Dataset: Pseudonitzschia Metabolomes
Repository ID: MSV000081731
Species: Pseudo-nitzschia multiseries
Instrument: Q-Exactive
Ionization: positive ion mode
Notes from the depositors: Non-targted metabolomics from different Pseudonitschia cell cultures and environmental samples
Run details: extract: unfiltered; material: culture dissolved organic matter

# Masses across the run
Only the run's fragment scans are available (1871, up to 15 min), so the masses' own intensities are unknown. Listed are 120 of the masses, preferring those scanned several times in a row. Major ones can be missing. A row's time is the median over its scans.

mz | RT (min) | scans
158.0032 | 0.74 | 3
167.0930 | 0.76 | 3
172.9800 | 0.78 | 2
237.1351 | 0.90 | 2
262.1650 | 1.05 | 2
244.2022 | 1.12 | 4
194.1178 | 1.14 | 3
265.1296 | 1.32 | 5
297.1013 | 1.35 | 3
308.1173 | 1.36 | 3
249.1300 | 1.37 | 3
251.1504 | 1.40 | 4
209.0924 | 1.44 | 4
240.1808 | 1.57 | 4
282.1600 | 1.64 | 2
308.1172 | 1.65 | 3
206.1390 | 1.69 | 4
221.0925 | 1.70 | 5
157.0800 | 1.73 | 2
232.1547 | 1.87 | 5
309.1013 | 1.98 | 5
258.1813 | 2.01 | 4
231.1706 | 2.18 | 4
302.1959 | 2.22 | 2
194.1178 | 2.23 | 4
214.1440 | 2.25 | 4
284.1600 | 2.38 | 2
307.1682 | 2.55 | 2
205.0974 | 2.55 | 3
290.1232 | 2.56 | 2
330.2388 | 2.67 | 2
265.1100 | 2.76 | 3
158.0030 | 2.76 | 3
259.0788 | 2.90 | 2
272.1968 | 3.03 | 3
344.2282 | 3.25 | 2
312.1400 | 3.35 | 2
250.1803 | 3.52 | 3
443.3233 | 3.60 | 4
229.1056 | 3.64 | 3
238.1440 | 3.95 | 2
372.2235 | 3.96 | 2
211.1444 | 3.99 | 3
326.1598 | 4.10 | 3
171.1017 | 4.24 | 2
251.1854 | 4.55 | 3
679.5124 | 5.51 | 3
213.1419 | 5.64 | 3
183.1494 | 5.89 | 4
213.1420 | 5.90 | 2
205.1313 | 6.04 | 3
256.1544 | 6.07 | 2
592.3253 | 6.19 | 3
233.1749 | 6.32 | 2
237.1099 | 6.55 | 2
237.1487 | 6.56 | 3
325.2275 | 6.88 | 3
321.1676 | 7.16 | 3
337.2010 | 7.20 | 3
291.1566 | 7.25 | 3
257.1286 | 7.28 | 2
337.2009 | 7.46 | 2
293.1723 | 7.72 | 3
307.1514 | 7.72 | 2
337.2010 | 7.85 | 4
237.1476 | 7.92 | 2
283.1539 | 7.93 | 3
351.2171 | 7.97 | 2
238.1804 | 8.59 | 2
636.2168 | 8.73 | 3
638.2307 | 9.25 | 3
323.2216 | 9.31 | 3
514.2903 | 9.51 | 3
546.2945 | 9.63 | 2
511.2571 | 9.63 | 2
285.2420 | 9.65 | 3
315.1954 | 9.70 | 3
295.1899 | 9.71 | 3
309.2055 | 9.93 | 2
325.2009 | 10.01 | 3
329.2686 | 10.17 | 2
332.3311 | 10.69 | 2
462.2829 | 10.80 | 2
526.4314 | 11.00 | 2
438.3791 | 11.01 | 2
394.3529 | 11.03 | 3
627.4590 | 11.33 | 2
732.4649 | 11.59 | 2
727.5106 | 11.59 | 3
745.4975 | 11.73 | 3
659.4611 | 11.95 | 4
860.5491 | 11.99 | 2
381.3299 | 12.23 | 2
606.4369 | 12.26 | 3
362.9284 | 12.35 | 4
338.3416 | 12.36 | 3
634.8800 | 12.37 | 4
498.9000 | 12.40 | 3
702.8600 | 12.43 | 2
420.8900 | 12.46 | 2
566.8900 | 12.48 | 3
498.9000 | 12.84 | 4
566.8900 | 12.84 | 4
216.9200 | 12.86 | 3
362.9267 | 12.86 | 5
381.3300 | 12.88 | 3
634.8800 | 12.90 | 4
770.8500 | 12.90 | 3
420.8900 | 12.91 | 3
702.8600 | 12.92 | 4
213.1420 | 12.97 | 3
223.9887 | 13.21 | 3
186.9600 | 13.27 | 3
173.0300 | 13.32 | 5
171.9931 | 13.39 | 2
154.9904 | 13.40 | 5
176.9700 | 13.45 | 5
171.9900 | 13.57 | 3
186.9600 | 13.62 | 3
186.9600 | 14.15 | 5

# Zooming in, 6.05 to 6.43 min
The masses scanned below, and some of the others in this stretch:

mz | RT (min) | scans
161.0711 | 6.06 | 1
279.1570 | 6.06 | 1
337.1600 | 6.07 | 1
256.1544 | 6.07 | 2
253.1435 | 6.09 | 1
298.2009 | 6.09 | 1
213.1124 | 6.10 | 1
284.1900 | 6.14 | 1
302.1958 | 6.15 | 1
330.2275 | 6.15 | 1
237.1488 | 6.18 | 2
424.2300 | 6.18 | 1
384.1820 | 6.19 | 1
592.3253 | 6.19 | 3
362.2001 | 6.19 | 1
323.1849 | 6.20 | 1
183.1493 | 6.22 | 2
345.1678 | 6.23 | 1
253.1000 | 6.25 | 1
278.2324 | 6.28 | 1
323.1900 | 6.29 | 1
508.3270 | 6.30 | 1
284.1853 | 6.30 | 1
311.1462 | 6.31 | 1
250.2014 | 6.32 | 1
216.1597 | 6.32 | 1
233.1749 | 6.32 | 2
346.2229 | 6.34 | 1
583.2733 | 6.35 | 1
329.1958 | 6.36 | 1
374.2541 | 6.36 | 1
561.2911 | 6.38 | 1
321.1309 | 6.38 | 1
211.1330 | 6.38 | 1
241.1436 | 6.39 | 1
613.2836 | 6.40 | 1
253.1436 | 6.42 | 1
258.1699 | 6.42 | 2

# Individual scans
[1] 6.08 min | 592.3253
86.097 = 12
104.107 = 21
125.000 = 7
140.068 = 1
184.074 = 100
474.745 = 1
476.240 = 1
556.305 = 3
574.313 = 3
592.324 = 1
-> Small ions: 104.107 C5H14NO+, 86.097 C5H12N+. Often a marker: 104.107 (choline); isomers are possible. Candidate ion formulas, none certain: C28H51NO10P+ 0.62; C33H47NNaO7+ 0.33. Top candidate: [M+H]+ of C28H50NO10P.

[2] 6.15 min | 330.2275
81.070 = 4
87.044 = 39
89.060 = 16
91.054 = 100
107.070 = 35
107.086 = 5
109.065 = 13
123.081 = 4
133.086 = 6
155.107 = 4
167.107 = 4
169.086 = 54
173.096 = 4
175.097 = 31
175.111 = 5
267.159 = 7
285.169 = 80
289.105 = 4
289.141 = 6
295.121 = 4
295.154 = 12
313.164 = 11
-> Composition C17H32NO5+; not identified further.

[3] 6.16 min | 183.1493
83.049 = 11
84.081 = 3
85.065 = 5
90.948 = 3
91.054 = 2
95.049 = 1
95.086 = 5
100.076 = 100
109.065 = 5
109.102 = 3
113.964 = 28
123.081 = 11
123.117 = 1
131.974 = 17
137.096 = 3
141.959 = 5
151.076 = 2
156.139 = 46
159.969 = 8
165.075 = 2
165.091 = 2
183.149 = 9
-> Precursor loses HCN to 156.139. Assigned ions: 156.139 C9H18NO+, 123.081 C8H11O+, 100.076 C5H10NO+, 95.086 C7H11+, 85.065 C5H9O+, 83.049 C5H7O+. Ion C10H19N2O+, likely [M+H]+ of C10H18N2O; structure open.

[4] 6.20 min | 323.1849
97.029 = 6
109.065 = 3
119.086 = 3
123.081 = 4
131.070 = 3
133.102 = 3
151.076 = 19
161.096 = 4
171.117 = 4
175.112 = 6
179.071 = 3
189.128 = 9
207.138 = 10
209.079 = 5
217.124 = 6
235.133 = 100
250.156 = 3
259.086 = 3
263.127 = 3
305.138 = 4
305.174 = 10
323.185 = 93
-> Assigned product ions: 235.133 C14H19O3+, 207.138 C13H19O2+, 151.076 C9H11O2+. Composition C18H27O5+; not identified further.

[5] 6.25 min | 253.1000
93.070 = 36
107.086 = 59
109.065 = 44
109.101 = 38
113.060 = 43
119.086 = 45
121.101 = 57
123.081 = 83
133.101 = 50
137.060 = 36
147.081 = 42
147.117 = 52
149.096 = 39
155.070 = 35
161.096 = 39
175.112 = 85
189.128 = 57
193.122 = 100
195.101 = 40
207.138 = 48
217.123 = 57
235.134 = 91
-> Precursor loses HCl to 217.123. Small ions: 147.117 C11H15+, 133.101 C10H13+, 123.081 C8H11O+, 121.101 C9H13+, 107.086 C8H11+.

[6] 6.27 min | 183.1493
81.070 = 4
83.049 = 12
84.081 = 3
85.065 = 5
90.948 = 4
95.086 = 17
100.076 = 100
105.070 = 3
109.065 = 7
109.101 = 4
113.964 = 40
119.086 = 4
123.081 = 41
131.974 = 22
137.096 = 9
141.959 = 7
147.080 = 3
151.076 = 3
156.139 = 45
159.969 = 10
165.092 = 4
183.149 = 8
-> Precursor loses HCN to 156.139. Fragments: 156.139 C9H18NO+, 123.081 C8H11O+, 100.076 C5H10NO+, 95.086 C7H11+. Ion C10H19N2O+, likely [M+H]+ of C10H18N2O; structure open.

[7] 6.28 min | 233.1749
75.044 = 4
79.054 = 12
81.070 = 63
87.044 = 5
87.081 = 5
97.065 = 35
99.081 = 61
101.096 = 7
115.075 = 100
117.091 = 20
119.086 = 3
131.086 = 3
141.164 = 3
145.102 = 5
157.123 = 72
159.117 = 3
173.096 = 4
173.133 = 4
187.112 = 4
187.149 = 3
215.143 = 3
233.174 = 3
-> Assigned ions: 157.123 C9H17O2+, 117.091 C6H13O2+, 115.075 C6H11O2+, 99.081 C6H11O+, 97.065 C6H9O+, 81.070 C6H9+. Composition C12H25O4+; not identified further.

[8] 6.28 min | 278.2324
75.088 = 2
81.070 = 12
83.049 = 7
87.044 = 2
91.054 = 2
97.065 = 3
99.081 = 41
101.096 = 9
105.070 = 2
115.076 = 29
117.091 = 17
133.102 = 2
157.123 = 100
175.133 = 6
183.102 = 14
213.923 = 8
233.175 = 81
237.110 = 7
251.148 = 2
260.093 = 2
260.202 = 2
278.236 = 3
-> Precursor loses C2H7N to 233.175. Small ions: 117.091 C6H13O2+, 101.096 C6H13O+. Candidate ion formulas, none certain: C14H32NO4+ 0.23.

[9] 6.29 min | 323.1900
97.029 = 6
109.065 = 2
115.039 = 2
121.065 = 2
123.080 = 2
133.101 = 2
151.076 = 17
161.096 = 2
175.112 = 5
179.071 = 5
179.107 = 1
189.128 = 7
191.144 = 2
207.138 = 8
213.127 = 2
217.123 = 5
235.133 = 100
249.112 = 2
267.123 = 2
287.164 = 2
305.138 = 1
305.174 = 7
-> Small ions: 97.029 C5H5O2+.

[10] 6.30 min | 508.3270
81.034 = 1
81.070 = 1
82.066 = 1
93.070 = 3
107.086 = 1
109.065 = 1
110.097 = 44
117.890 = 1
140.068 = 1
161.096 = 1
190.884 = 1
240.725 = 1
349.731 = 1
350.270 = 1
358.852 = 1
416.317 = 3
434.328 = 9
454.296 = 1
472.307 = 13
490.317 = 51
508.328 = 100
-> Fragment formulas: 490.317 C28H44NO6+, 110.097 C7H12N+. Composition C28H46NO7+; not identified further.

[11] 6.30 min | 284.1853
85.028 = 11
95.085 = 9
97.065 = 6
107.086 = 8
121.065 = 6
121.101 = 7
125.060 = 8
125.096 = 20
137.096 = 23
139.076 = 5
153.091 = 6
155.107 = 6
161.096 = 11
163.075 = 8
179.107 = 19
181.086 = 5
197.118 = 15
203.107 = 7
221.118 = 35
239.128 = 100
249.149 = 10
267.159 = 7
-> Precursor loses C2H7N to 239.128. Candidate ion formulas, none certain: C15H26NO4+ 0.78. If C15H26NO4+: assigned ions: 239.128 C13H19O4+, 221.118 C13H17O3+.

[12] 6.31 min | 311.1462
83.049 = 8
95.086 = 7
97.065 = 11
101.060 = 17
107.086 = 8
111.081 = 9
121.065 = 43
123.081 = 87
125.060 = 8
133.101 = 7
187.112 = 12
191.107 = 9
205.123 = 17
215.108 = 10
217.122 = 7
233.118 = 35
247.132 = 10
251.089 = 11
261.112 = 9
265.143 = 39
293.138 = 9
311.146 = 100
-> Ion formula probably C14H24NaO6+. The call may need more than this one scan.

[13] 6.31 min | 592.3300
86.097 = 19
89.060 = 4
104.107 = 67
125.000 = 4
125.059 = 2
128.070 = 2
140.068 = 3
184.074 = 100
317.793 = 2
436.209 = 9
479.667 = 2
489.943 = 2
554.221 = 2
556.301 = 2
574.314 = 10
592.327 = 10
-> Small ions: 104.107 C5H14NO+, 86.097 C5H12N+. Often a marker: 104.107 (choline); isomers are possible.

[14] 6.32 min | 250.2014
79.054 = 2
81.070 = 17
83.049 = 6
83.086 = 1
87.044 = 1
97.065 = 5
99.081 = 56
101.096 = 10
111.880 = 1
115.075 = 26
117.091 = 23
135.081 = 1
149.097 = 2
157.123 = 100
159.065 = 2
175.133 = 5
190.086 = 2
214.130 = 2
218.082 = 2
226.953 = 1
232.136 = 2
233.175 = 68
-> Fragment formulas: 233.175 C12H25O4+, 157.123 C9H17O2+, 117.091 C6H13O2+, 115.075 C6H11O2+, 99.081 C6H11O+, 81.070 C6H9+. Ion C12H28NO4+, likely [M+NH4]+ of C12H24O4; structure open.

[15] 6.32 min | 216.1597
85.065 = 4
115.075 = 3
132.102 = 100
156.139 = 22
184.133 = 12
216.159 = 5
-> Assigned ions: 184.133 C10H18NO2+, 156.139 C9H18NO+, 132.102 C6H14NO2+. Ion C11H22NO3+, likely [M+H]+ of C11H21NO3; structure open. Class: Carboxylic acids and derivatives.

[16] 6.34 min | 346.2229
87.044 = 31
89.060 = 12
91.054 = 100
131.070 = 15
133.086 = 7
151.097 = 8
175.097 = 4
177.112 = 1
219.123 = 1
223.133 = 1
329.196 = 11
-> Composition C17H32NO6+; not identified further.

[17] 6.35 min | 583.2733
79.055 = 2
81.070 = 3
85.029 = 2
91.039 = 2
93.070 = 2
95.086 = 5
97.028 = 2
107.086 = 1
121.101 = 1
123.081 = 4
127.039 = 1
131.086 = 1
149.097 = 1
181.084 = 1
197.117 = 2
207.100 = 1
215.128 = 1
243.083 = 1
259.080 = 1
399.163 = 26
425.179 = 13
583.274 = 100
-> Ion C27H44NaO12+, likely [M+Na]+ of C27H44O12; structure open.

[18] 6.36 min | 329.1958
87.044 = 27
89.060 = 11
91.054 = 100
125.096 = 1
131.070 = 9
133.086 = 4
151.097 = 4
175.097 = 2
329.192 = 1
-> Peaks explained: 91.054 C7H7+, 89.060 C4H9O2+, 87.044 C4H7O2+. Ion formula probably C17H29O6+.

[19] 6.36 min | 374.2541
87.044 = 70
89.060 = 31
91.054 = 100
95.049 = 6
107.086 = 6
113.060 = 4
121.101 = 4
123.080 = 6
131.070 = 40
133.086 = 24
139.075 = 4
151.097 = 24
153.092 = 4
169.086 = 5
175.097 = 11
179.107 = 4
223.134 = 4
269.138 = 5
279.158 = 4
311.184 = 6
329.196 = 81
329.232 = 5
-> Precursor loses C2H7N to 329.196. Ion C19H36NO6+, likely [M+NH4]+ of C19H32O6; structure open.
Structure candidates for C19H32O6 [M+NH4]+, most likely first:
0.10 OCCOCCOCCOCCOCCOCCCc1ccccc1 (in silico)
0.90 not listed

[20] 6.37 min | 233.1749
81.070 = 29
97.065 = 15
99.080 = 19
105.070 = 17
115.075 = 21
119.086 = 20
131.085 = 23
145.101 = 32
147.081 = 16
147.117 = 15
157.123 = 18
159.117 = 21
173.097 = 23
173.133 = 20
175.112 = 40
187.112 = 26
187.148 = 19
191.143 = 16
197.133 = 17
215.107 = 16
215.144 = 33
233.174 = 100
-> Elutes with scan 14, and together they fit one molecule, C12H24O4, as [M+NH4]+ there and [M+H]+ here. That would make the ion C12H25O4+.

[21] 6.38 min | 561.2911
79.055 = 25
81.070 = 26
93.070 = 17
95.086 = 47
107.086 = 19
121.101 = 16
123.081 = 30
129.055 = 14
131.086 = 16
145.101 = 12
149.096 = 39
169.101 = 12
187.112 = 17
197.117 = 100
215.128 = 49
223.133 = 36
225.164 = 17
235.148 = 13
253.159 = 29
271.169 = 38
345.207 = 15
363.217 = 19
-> Elutes with scan 17, and the two masses fit one molecule, C27H44O12, as [M+Na]+ there and [M+H]+ here. So this ion is probably C27H45O12+.

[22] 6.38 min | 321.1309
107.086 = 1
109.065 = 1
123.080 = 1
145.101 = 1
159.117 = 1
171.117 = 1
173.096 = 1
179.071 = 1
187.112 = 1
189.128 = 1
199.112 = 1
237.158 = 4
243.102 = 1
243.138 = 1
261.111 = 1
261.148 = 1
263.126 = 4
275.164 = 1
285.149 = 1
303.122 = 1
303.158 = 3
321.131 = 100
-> Precursor loses C2H4O2 to 261.111. Ion formula probably C15H22NaO6+.

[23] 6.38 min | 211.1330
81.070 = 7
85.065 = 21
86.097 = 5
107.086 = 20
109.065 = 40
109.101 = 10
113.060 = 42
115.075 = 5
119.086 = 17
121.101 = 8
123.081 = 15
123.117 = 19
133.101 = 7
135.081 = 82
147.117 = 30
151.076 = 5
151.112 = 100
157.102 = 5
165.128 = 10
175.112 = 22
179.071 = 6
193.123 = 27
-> Fragments: 193.123 C12H17O2+, 151.112 C10H15O+, 147.117 C11H15+, 135.081 C9H11O+, 113.060 C6H9O2+, 109.065 C7H9O+. Ion C12H19O3+, likely [M+H]+ of C12H18O3; structure open.

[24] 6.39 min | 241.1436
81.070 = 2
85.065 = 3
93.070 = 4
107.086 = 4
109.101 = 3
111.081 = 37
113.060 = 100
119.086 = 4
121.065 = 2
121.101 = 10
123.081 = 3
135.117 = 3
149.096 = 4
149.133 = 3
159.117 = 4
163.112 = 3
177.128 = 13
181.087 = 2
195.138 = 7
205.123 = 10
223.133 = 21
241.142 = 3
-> Composition C13H21O4+; not identified further.

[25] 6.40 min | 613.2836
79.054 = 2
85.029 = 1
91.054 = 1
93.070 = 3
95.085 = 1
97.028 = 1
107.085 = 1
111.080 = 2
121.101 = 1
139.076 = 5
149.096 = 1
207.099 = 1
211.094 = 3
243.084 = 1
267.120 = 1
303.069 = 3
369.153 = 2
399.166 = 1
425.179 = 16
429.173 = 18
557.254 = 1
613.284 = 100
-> Small ions: 149.096 C10H13O+, 139.076 C8H11O2+, 111.080 C7H11O+, 93.070 C7H9+, 79.054 C6H7+. Candidate ion formulas, none certain: C28H46NaO13+ 0.16.

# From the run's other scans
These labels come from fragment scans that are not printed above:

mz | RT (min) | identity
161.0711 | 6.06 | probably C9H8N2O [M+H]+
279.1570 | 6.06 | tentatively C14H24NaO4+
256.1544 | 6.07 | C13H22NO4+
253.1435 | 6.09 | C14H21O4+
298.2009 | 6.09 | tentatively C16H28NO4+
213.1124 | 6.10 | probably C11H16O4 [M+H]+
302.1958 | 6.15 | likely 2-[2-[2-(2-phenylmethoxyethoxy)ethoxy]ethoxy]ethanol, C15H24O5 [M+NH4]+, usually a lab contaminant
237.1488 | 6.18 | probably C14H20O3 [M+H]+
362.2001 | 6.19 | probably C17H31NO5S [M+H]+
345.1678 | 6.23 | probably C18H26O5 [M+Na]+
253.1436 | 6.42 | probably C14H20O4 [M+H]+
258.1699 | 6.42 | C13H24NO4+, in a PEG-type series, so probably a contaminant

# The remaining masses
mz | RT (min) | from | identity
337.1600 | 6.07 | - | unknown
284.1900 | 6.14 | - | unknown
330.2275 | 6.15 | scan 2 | C17H32NO5+
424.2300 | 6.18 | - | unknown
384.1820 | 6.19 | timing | probably [M+Na]+ of the molecule that gives 362.2001 (C17H31NO5S)
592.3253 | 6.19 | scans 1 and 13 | unknown
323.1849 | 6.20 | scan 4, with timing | probably [M+H]+ of the molecule that gives 345.1678 (C18H26O5)
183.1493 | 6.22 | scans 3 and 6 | probably C10H18N2O [M+H]+
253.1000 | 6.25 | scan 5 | unknown
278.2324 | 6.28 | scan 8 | unknown
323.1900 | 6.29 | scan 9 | unknown
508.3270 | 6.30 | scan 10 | C28H46NO7+
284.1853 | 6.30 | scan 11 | unknown
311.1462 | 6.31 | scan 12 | tentatively C14H24NaO6+
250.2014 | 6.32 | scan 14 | probably C12H24O4 [M+NH4]+
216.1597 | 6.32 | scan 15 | probably C11H21NO3 [M+H]+
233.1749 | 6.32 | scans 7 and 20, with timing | probably [M+H]+ of the molecule that gives 250.2014 (C12H24O4)
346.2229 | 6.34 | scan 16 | C17H32NO6+, in a PEG-type series, so probably a contaminant
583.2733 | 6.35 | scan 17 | probably C27H44O12 [M+Na]+
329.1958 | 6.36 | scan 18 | tentatively C17H29O6+
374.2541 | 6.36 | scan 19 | probably C19H32O6 [M+NH4]+
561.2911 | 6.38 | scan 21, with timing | probably [M+H]+ of the molecule that gives 583.2733 (C27H44O12)
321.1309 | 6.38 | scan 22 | tentatively C15H22NaO6+
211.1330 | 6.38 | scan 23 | probably C12H18O3 [M+H]+
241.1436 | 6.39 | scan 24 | C13H21O4+
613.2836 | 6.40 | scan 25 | unknown

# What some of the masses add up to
- At 6.19 min, 2 masses probably come from one molecule, C17H31NO5S: 362.2001 [M+H]+ and 384.1820 [M+Na]+.
- At 6.23 min, 2 masses probably come from one molecule, C18H26O5: 345.1678 [M+Na]+ and 323.1849 [M+H]+.
- At 6.32 min, 2 masses probably come from one molecule, C12H24O4: 250.2014 [M+NH4]+ and 233.1749 [M+H]+.
- At 6.35 min, 2 masses probably come from one molecule, C27H44O12: 583.2733 [M+Na]+ and 561.2911 [M+H]+.